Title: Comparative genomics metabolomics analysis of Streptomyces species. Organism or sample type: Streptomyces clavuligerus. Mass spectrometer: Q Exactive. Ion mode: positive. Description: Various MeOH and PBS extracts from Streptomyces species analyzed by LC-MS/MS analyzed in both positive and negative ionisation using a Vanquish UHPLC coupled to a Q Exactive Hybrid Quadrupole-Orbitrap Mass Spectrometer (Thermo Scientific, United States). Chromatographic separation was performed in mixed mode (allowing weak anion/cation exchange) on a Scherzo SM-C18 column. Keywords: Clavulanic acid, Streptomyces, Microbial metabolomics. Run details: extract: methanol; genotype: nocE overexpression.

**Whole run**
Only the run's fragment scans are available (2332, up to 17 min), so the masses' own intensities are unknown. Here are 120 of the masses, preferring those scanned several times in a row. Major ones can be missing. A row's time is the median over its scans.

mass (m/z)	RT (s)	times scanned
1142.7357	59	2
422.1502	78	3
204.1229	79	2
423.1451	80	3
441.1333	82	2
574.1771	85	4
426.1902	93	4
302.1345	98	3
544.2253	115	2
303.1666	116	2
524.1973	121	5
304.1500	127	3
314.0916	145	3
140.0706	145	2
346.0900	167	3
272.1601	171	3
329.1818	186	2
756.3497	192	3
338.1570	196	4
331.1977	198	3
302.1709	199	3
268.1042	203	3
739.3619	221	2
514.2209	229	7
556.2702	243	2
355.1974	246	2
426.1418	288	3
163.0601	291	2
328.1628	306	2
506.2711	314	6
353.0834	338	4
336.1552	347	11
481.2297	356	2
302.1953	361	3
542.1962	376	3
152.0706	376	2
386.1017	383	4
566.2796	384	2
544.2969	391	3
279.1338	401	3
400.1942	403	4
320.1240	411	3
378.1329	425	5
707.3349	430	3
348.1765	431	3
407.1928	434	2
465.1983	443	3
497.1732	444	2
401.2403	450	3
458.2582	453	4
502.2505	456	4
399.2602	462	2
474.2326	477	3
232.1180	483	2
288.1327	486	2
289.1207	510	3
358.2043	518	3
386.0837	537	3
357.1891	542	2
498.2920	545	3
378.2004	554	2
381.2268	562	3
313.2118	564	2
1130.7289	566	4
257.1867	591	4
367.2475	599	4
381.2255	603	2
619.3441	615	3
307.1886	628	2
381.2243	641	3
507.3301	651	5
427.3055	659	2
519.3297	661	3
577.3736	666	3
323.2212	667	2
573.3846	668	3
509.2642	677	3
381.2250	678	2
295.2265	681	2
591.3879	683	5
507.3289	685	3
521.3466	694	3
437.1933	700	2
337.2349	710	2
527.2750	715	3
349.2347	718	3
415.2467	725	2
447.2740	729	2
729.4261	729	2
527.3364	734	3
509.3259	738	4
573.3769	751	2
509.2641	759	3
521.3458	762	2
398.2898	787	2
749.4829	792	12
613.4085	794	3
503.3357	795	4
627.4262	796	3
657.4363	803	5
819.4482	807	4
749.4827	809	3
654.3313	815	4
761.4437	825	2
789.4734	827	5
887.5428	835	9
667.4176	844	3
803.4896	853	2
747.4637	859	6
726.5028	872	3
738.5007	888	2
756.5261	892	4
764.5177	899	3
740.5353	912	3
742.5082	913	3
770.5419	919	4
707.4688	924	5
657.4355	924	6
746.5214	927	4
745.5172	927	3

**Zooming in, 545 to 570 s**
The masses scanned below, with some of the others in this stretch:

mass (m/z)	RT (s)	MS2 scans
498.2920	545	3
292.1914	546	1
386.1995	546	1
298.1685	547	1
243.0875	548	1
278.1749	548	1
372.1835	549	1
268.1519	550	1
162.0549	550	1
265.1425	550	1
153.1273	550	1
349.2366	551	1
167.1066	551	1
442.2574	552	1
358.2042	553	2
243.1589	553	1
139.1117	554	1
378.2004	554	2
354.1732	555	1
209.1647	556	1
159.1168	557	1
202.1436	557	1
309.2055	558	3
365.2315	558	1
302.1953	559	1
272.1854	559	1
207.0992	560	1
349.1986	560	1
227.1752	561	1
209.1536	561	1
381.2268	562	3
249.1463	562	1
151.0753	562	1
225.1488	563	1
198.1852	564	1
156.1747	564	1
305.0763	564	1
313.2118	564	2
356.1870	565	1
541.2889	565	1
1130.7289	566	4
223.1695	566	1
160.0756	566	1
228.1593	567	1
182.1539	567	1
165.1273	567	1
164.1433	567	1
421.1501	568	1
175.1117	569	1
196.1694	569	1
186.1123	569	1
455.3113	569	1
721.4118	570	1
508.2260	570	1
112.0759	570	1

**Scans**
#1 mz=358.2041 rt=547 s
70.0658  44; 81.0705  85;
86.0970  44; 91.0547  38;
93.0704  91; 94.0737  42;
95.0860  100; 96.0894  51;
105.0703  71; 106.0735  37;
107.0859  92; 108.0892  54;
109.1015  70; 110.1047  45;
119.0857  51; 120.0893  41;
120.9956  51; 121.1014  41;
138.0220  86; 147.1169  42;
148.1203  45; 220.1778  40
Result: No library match. Ranked ion formulas (unconfirmed): C18H32NO4S+ 0.39; C21H29ClN3+ 0.14. Low-mass fragments fit 147.1169 C11H15+, 121.1014 C9H13+, 119.0857 C9H11+, 109.1015 C8H13+, 107.0859 C8H11+, 105.0703 C8H9+, 95.0860 C7H11+, 93.0704 C7H9+, 91.0547 C7H7+, 86.0970 C5H12N+, 81.0705 C6H9+.

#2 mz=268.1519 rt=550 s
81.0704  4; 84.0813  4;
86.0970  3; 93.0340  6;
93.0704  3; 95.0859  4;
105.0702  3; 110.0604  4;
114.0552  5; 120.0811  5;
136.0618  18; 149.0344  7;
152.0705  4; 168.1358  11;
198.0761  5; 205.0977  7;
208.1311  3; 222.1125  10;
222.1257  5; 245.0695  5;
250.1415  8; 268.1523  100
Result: Best ion formula, uncertain: C12H23NNaO4+. Another ion of the same compound would help confirm this.
Fragment ions: 81.0704 C6H9+; 84.0813 C5H10N+; 86.0970 C5H12N+; 93.0340 C6H5O+; 93.0704 C7H9+; 95.0859 C7H11+; 105.0702 C8H9+; 110.0604 C6H8NO+; 114.0552 C5H8NO2+; 120.0811 C8H10N+; 168.1358 C8H19NNaO+; 208.1311 C10H19NNaO2+; 250.1415 C12H21NNaO3+; 268.1523 C12H23NNaO4+ precursor

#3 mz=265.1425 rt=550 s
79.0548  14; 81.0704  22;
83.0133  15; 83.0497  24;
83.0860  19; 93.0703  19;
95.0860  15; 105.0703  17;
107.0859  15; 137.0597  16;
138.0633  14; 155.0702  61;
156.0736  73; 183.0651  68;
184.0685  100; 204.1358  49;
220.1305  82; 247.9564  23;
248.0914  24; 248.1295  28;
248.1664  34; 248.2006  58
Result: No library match. No confident formula. Low-mass fragments fit 155.0702 C8H11O3+, 107.0859 C8H11+, 105.0703 C8H9+, 95.0860 C7H11+, 93.0703 C7H9+, 83.0860 C6H11+, 83.0497 C5H7O+, 83.0133 C4H3O2+, 81.0704 C6H9+, 79.0548 C6H7+.

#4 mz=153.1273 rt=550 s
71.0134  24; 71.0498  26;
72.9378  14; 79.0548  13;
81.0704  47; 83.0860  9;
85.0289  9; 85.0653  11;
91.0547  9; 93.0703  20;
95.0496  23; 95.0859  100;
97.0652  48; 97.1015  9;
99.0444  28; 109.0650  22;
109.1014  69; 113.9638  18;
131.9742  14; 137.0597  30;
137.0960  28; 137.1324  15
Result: The ion is C10H17O+.
Fragment ions: 71.0498 C4H7O+; 79.0548 C6H7+; 81.0704 C6H9+; 83.0860 C6H11+; 85.0653 C5H9O+; 91.0547 C7H7+; 93.0703 C7H9+; 95.0496 C6H7O+; 95.0859 C7H11+; 97.0652 C6H9O+; 97.1015 C7H13+; 109.0650 C7H9O+; 109.1014 C8H13+; 137.0960 C9H13O+

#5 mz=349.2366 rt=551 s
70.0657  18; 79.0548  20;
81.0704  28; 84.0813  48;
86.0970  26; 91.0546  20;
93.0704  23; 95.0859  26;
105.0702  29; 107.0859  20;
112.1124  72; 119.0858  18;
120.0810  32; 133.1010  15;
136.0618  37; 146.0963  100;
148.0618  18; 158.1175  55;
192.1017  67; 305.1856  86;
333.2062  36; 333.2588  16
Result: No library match. No confident formula. Low-mass fragments fit 158.1175 C8H16NO2+, 148.0618 C6H6N5+, 146.0963 C10H12N+, 136.0618 C5H6N5+, 133.1010 C10H13+, 120.0810 C8H10N+, 119.0858 C9H11+, 112.1124 C7H14N+, 107.0859 C8H11+, 105.0702 C8H9+, 95.0859 C7H11+, 93.0704 C7H9+, 91.0546 C7H7+, 86.0970 C5H12N+, 84.0813 C5H10N+, 81.0704 C6H9+, 79.0548 C6H7+, 70.0657 C4H8N+.

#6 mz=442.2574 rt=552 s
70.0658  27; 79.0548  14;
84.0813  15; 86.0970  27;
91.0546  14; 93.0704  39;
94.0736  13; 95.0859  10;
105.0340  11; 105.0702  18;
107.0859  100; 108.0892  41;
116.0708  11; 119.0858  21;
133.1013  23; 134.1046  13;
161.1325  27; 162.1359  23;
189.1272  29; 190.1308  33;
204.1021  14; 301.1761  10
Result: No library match. No confident formula. Low-mass fragments fit 161.1325 C12H17+, 133.1013 C10H13+, 119.0858 C9H11+, 116.0708 C5H10NO2+, 107.0859 C8H11+, 105.0702 C8H9+, 95.0859 C7H11+, 93.0704 C7H9+, 91.0546 C7H7+, 86.0970 C5H12N+, 84.0813 C5H10N+, 79.0548 C6H7+.

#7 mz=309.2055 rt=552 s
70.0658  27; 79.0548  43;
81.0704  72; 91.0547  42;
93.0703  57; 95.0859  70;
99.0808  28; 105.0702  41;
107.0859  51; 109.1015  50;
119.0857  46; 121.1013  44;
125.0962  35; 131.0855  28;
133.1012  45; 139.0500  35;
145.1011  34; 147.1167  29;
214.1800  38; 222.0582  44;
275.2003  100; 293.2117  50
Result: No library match. No confident formula. Low-mass fragments fit 147.1167 C11H15+, 145.1011 C11H13+, 133.1012 C10H13+, 131.0855 C10H11+, 125.0962 C8H13O+, 121.1013 C9H13+, 119.0857 C9H11+, 109.1015 C8H13+, 107.0859 C8H11+, 105.0702 C8H9+, 99.0808 C6H11O+, 95.0859 C7H11+, 93.0703 C7H9+, 91.0547 C7H7+, 81.0704 C6H9+, 79.0548 C6H7+.

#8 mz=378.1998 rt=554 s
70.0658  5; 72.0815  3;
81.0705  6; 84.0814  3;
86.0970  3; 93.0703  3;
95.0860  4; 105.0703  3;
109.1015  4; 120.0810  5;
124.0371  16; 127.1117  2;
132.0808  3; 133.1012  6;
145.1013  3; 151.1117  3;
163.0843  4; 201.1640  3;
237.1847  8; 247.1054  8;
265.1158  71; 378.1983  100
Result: Best ion formula, uncertain: C17H29N3NaO5+. This scan alone may not settle the call.
Fragment ions: 70.0658 C4H8N+; 72.0815 C4H10N+; 81.0705 C6H9+; 86.0970 C5H12N+; 93.0703 C7H9+; 95.0860 C7H11+; 105.0703 C8H9+; 109.1015 C8H13+; 120.0810 C8H10N+; 124.0371 C4H7NNaO2+; 133.1012 C10H13+; 151.1117 C10H15O+; 163.0843 C7H12N2NaO+; 237.1847 C15H25O2+; 247.1054 C11H16N2NaO3+; 265.1158 C11H18N2NaO4+; 378.1983 C17H29N3NaO5+ precursor

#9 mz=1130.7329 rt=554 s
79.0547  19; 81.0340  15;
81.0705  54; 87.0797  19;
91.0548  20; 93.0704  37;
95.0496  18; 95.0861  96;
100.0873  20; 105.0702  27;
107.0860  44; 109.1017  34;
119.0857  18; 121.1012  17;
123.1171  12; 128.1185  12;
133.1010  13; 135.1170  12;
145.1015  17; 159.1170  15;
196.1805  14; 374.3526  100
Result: The ion is C58H104N3O18+. Class: Macrolides and analogues.
Fragment ions: 79.0547 C6H7+; 81.0340 C5H5O+; 81.0705 C6H9+; 87.0797 C5H11O+; 91.0548 C7H7+; 93.0704 C7H9+; 95.0496 C6H7O+; 95.0861 C7H11+; 100.0873 C4H10N3+; 105.0702 C8H9+; 107.0860 C8H11+; 109.1017 C8H13+; 119.0857 C9H11+; 121.1012 C9H13+; 123.1171 C9H15+; 128.1185 C6H14N3+; 133.1010 C10H13+; 135.1170 C10H15+; 145.1015 C11H13+; 159.1170 C12H15+; 196.1805 C11H22N3+; 374.3526 C24H44N3+

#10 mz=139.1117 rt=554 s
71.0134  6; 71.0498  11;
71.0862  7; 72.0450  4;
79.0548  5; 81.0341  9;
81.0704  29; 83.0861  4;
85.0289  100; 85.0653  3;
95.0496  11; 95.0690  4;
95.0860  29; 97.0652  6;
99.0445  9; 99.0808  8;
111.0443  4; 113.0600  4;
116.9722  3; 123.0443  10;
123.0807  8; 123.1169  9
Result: The ion is C9H15O+. Some main peaks are unassigned, so the spectrum may be mixed.

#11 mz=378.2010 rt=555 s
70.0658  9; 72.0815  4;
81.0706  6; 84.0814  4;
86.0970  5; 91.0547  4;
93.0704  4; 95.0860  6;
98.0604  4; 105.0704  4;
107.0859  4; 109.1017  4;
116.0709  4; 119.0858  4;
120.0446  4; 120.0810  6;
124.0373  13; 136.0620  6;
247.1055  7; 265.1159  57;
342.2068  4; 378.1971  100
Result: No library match. No confident formula. Low-mass fragments fit 136.0620 C5H6N5+, 120.0810 C8H10N+, 119.0858 C9H11+, 116.0709 C5H10NO2+, 109.1017 C8H13+, 107.0859 C8H11+, 105.0704 C8H9+, 98.0604 C5H8NO+, 95.0860 C7H11+, 93.0704 C7H9+, 91.0547 C7H7+, 86.0970 C5H12N+, 84.0814 C5H10N+.

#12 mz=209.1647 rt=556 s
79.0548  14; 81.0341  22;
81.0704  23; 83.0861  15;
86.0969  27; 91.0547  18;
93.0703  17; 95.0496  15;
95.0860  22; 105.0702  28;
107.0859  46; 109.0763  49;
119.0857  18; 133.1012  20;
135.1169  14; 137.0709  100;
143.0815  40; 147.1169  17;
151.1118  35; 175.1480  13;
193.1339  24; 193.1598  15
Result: Best ion formula, uncertain: C12H21N2O+. Another ion of the same compound would help confirm this.
Fragment ions: 79.0548 C6H7+; 81.0341 C5H5O+; 81.0704 C6H9+; 83.0861 C6H11+; 86.0969 C5H12N+; 91.0547 C7H7+; 93.0703 C7H9+; 95.0496 C6H7O+; 95.0860 C7H11+; 105.0702 C8H9+; 107.0859 C8H11+; 109.0763 C6H9N2+; 119.0857 C9H11+; 133.1012 C10H13+; 135.1169 C10H15+; 137.0709 C7H9N2O+; 147.1169 C11H15+; 151.1118 C10H15O+; 193.1339 C11H17N2O+

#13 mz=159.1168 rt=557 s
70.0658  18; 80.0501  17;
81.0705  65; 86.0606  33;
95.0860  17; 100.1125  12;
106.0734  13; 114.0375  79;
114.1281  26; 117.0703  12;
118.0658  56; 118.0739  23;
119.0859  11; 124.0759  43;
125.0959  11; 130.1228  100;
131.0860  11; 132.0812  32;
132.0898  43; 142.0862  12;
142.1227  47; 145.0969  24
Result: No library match. No confident formula. Precursor loses C2H4 to 131.0860, C3H6 to 117.0703, C6H6 to 81.0705. Low-mass fragments fit 131.0860 C10H11+, 119.0859 C9H11+, 117.0703 C9H9+, 95.0860 C7H11+, 81.0705 C6H9+.

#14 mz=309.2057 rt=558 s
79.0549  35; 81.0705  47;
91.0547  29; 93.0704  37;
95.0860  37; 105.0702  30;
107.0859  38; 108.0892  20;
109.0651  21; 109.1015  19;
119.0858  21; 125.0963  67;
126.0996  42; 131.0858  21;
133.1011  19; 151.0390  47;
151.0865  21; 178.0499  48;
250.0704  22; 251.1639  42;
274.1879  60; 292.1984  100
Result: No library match. No confident formula. Low-mass fragments fit 133.1011 C10H13+, 131.0858 C10H11+, 125.0963 C8H13O+, 119.0858 C9H11+, 109.1015 C8H13+, 109.0651 C7H9O+, 107.0859 C8H11+, 105.0702 C8H9+, 95.0860 C7H11+, 93.0704 C7H9+, 91.0547 C7H7+.

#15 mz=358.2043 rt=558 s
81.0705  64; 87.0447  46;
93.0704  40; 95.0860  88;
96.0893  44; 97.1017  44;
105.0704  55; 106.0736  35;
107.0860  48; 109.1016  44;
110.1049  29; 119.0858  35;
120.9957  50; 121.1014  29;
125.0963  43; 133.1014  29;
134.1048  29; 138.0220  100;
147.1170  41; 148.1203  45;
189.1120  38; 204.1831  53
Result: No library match. No confident formula. Low-mass fragments fit 147.1170 C11H15+, 133.1014 C10H13+, 125.0963 C8H13O+, 121.1014 C9H13+, 119.0858 C9H11+, 109.1016 C8H13+, 107.0860 C8H11+, 105.0704 C8H9+, 97.1017 C7H13+, 95.0860 C7H11+, 93.0704 C7H9+, 87.0447 C4H7O2+.

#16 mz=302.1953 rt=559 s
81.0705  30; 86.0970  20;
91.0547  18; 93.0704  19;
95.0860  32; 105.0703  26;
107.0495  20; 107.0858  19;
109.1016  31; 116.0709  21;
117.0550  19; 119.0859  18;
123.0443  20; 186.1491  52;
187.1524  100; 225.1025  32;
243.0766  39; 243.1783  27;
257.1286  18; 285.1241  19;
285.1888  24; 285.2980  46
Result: Best ion formula, uncertain: C15H28NO5+. This scan alone may not settle the call.
Fragment ions: 81.0705 C6H9+; 86.0970 C5H12N+; 91.0547 C7H7+; 93.0704 C7H9+; 95.0860 C7H11+; 105.0703 C8H9+; 107.0495 C7H7O+; 107.0858 C8H11+; 109.1016 C8H13+; 116.0709 C5H10NO2+; 117.0550 C5H9O3+; 119.0859 C9H11+; 123.0443 C7H7O2+; 186.1491 C10H20NO2+

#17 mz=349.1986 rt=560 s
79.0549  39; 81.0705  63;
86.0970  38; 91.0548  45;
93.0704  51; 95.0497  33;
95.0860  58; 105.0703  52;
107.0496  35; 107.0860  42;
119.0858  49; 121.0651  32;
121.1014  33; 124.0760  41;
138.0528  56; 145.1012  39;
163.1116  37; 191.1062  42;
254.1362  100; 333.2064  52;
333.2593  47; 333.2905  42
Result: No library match. No confident formula. Low-mass fragments fit 163.1116 C11H15O+, 145.1012 C11H13+, 124.0760 C7H10NO+, 121.1014 C9H13+, 121.0651 C8H9O+, 119.0858 C9H11+, 107.0860 C8H11+, 107.0496 C7H7O+, 105.0703 C8H9+, 95.0860 C7H11+, 95.0497 C6H7O+, 93.0704 C7H9+, 91.0548 C7H7+, 86.0970 C5H12N+.

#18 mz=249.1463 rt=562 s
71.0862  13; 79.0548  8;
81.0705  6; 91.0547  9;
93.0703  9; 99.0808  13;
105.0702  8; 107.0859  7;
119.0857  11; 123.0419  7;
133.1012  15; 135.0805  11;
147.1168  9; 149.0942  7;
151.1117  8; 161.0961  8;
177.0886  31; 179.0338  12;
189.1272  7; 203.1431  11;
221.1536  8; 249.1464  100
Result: Best ion formula, uncertain: C13H22NaO3+. Another ion of the same compound would help confirm this.
Fragment ions: 71.0862 C5H11+; 79.0548 C6H7+; 81.0705 C6H9+; 91.0547 C7H7+; 93.0703 C7H9+; 99.0808 C6H11O+; 105.0702 C8H9+; 107.0859 C8H11+; 119.0857 C9H11+; 123.0419 C5H8NaO2+; 133.1012 C10H13+; 135.0805 C9H11O+; 147.1168 C11H15+; 149.0942 C8H14NaO+; 151.1117 C10H15O+; 161.0961 C11H13O+; 177.0886 C9H14NaO2+; 189.1272 C13H17O+; 249.1464 C13H22NaO3+ precursor

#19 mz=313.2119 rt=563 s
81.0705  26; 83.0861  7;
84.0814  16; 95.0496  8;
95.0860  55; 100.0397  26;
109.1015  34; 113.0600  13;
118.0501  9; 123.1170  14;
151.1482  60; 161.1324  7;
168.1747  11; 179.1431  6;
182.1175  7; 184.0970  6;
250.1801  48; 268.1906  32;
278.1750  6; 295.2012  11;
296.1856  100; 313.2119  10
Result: The ion is C16H29N2O4+.
Fragment ions: 81.0705 C6H9+; 83.0861 C6H11+; 84.0814 C5H10N+; 95.0496 C6H7O+; 95.0860 C7H11+; 100.0397 C4H6NO2+; 109.1015 C8H13+; 113.0600 C6H9O2+; 118.0501 C4H8NO3+; 123.1170 C9H15+; 151.1482 C11H19+; 161.1324 C12H17+; 168.1747 C11H22N+; 179.1431 C12H19O+; 182.1175 C10H16NO2+; 184.0970 C9H14NO3+; 250.1801 C15H24NO2+; 268.1906 C15H26NO3+; 278.1750 C16H24NO3+; 295.2012 C16H27N2O3+; 296.1856 C16H26NO4+; 313.2119 C16H29N2O4+ precursor

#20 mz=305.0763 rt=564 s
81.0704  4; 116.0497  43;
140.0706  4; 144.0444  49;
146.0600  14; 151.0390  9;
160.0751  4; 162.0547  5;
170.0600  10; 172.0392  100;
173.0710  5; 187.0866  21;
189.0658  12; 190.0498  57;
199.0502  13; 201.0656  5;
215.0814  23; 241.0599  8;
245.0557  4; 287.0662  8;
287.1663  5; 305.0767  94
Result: Tentatively 2-(2-oxo-1,2-dihydroquinoline-4-carboxamido)succinic acid, O=C(O)CC(NC(=O)c1cc(O)nc2ccccc12)C(=O)O or a related isomer (C14H12N2O6, [M+H]+). Class: Carboxylic acids and derivatives.
Fragment ions: 81.0704 C6H9+; 116.0497 C8H6N+; 144.0444 C9H6NO+; 146.0600 C9H8NO+; 151.0390 C8H7O3+; 162.0547 C9H8NO2+; 170.0600 C11H8NO+; 172.0392 C10H6NO2+; 173.0710 C10H9N2O+; 187.0866 C11H11N2O+; 189.0658 C10H9N2O2+; 190.0498 C10H8NO3+; 199.0502 C11H7N2O2+; 201.0656 C11H9N2O2+; 215.0814 C12H11N2O2+; 245.0557 C12H9N2O4+; 287.0662 C14H11N2O5+; 305.0767 C14H13N2O6+ precursor
Ranked candidates for C14H12N2O6 [M+H]+: 2-(2-oxo-1,2-dihydroquinoline-4-carboxamido)succinic acid, O=C(O)CC(NC(=O)c1cc(O)nc2ccccc12)C(=O)O 30%; not listed 70%

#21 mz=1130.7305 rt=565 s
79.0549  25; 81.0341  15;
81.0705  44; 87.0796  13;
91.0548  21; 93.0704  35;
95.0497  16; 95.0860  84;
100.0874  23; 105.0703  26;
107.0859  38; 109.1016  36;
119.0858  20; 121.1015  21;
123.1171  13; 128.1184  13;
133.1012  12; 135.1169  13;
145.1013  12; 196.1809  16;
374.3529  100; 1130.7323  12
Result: The ion is C58H104N3O18+.
Fragment ions: 79.0549 C6H7+; 81.0341 C5H5O+; 81.0705 C6H9+; 87.0796 C5H11O+; 91.0548 C7H7+; 93.0704 C7H9+; 95.0497 C6H7O+; 95.0860 C7H11+; 100.0874 C4H10N3+; 105.0703 C8H9+; 107.0859 C8H11+; 109.1016 C8H13+; 119.0858 C9H11+; 121.1015 C9H13+; 123.1171 C9H15+; 128.1184 C6H14N3+; 133.1012 C10H13+; 135.1169 C10H15+; 145.1013 C11H13+; 196.1809 C11H22N3+; 374.3529 C24H44N3+; 1130.7323 C58H104N3O18+ precursor

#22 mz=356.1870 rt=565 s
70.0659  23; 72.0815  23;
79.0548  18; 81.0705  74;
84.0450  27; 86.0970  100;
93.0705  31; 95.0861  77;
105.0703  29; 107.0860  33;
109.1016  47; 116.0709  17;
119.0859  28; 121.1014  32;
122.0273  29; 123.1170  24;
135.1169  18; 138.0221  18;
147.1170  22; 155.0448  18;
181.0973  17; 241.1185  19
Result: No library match. No confident formula. Low-mass fragments fit 155.0448 C6H7N2O3+, 147.1170 C11H15+, 135.1169 C10H15+, 123.1170 C9H15+, 121.1014 C9H13+, 119.0859 C9H11+, 116.0709 C5H10NO2+, 109.1016 C8H13+, 107.0860 C8H11+, 105.0703 C8H9+, 95.0861 C7H11+, 93.0705 C7H9+, 86.0970 C5H12N+, 79.0548 C6H7+.

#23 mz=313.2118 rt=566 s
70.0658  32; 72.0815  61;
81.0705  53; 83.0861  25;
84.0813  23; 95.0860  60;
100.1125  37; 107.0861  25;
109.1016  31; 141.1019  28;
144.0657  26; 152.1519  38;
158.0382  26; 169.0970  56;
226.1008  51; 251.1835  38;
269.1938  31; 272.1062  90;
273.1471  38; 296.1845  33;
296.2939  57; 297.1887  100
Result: The ion is C16H29N2O4+. This scan alone may not settle the call.
Fragment ions: 70.0658 C4H8N+; 72.0815 C4H10N+; 81.0705 C6H9+; 83.0861 C6H11+; 84.0813 C5H10N+; 95.0860 C7H11+; 100.1125 C6H14N+; 107.0861 C8H11+; 109.1016 C8H13+; 141.1019 C7H13N2O+; 144.0657 C6H10NO3+; 169.0970 C8H13N2O2+

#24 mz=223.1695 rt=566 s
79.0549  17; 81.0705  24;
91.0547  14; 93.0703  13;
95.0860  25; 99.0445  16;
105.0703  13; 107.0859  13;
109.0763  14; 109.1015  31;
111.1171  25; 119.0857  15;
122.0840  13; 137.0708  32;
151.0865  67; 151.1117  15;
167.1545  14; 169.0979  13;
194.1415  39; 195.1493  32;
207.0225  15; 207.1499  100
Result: Best ion formula, uncertain: C14H23O2+. Some main peaks are unassigned, so the spectrum may be mixed.

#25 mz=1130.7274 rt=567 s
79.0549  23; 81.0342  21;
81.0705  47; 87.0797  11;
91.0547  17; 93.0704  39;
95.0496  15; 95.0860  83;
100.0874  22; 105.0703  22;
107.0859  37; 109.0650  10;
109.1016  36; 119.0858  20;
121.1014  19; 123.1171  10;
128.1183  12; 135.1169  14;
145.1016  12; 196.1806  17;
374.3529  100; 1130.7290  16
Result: C58H104N3O18+; most likely C58H103N3O18 as [M+H]+. No structure assigned.
Fragment ions: 79.0549 C6H7+; 81.0342 C5H5O+; 81.0705 C6H9+; 87.0797 C5H11O+; 91.0547 C7H7+; 93.0704 C7H9+; 95.0496 C6H7O+; 95.0860 C7H11+; 100.0874 C4H10N3+; 105.0703 C8H9+; 107.0859 C8H11+; 109.0650 C7H9O+; 109.1016 C8H13+; 119.0858 C9H11+; 121.1014 C9H13+; 123.1171 C9H15+; 128.1183 C6H14N3+; 135.1169 C10H15+; 145.1016 C11H13+; 196.1806 C11H22N3+; 374.3529 C24H44N3+; 1130.7290 C58H104N3O18+ precursor

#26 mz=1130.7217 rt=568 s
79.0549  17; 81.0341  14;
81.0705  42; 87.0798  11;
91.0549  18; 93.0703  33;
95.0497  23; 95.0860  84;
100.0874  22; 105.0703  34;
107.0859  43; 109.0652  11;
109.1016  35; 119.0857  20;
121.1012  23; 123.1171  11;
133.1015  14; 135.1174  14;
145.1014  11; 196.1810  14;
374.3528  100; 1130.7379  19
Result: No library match. No confident formula. Low-mass fragments fit 145.1014 C11H13+, 135.1174 C10H15+, 133.1015 C10H13+, 123.1171 C9H15+, 121.1012 C9H13+, 119.0857 C9H11+, 109.1016 C8H13+, 109.0652 C7H9O+, 107.0859 C8H11+, 105.0703 C8H9+, 100.0874 C4H10N3+, 95.0860 C7H11+, 95.0497 C6H7O+, 93.0703 C7H9+.

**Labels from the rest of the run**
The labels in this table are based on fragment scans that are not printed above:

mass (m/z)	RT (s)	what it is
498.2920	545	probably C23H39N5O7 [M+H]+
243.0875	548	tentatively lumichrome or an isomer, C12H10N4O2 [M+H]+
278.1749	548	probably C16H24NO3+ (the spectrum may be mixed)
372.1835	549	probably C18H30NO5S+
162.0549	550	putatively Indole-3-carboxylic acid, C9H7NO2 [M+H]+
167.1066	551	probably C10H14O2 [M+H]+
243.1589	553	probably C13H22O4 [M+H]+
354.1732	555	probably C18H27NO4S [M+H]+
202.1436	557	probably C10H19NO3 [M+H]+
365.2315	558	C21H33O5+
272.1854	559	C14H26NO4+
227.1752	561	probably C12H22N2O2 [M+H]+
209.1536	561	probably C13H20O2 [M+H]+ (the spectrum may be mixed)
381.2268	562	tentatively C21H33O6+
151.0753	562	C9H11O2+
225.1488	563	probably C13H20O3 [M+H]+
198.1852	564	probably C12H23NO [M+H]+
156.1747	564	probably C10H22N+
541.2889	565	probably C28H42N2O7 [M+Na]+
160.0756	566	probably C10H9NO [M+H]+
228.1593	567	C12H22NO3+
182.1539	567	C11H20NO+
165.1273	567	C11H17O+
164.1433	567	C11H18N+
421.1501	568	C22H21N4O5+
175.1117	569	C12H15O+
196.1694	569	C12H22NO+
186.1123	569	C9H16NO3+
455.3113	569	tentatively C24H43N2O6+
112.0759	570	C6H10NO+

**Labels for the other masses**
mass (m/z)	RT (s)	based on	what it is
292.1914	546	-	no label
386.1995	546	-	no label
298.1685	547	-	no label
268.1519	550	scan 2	tentatively C12H23NNaO4+
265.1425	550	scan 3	no label
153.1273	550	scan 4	C10H17O+
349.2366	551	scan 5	no label
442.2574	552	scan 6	no label
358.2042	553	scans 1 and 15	no label
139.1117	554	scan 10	probably C9H15O+ (the spectrum may be mixed)
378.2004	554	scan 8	tentatively C17H29N3NaO5+
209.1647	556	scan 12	tentatively C12H21N2O+
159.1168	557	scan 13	no label
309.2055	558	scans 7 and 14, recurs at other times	no label (perhaps background, or a peak's tail)
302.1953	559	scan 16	tentatively C15H28NO5+
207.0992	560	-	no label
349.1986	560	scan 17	no label
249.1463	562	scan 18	tentatively C13H22NaO3+
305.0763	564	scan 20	tentatively 2-(2-oxo-1,2-dihydroquinoline-4-carboxamido)succinic acid or an isomer, C14H12N2O6 [M+H]+
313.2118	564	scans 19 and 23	C16H29N2O4+
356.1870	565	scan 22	no label
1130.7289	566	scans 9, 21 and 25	probably C58H103N3O18 [M+H]+
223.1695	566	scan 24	tentatively C14H23O2+ (the spectrum may be mixed)
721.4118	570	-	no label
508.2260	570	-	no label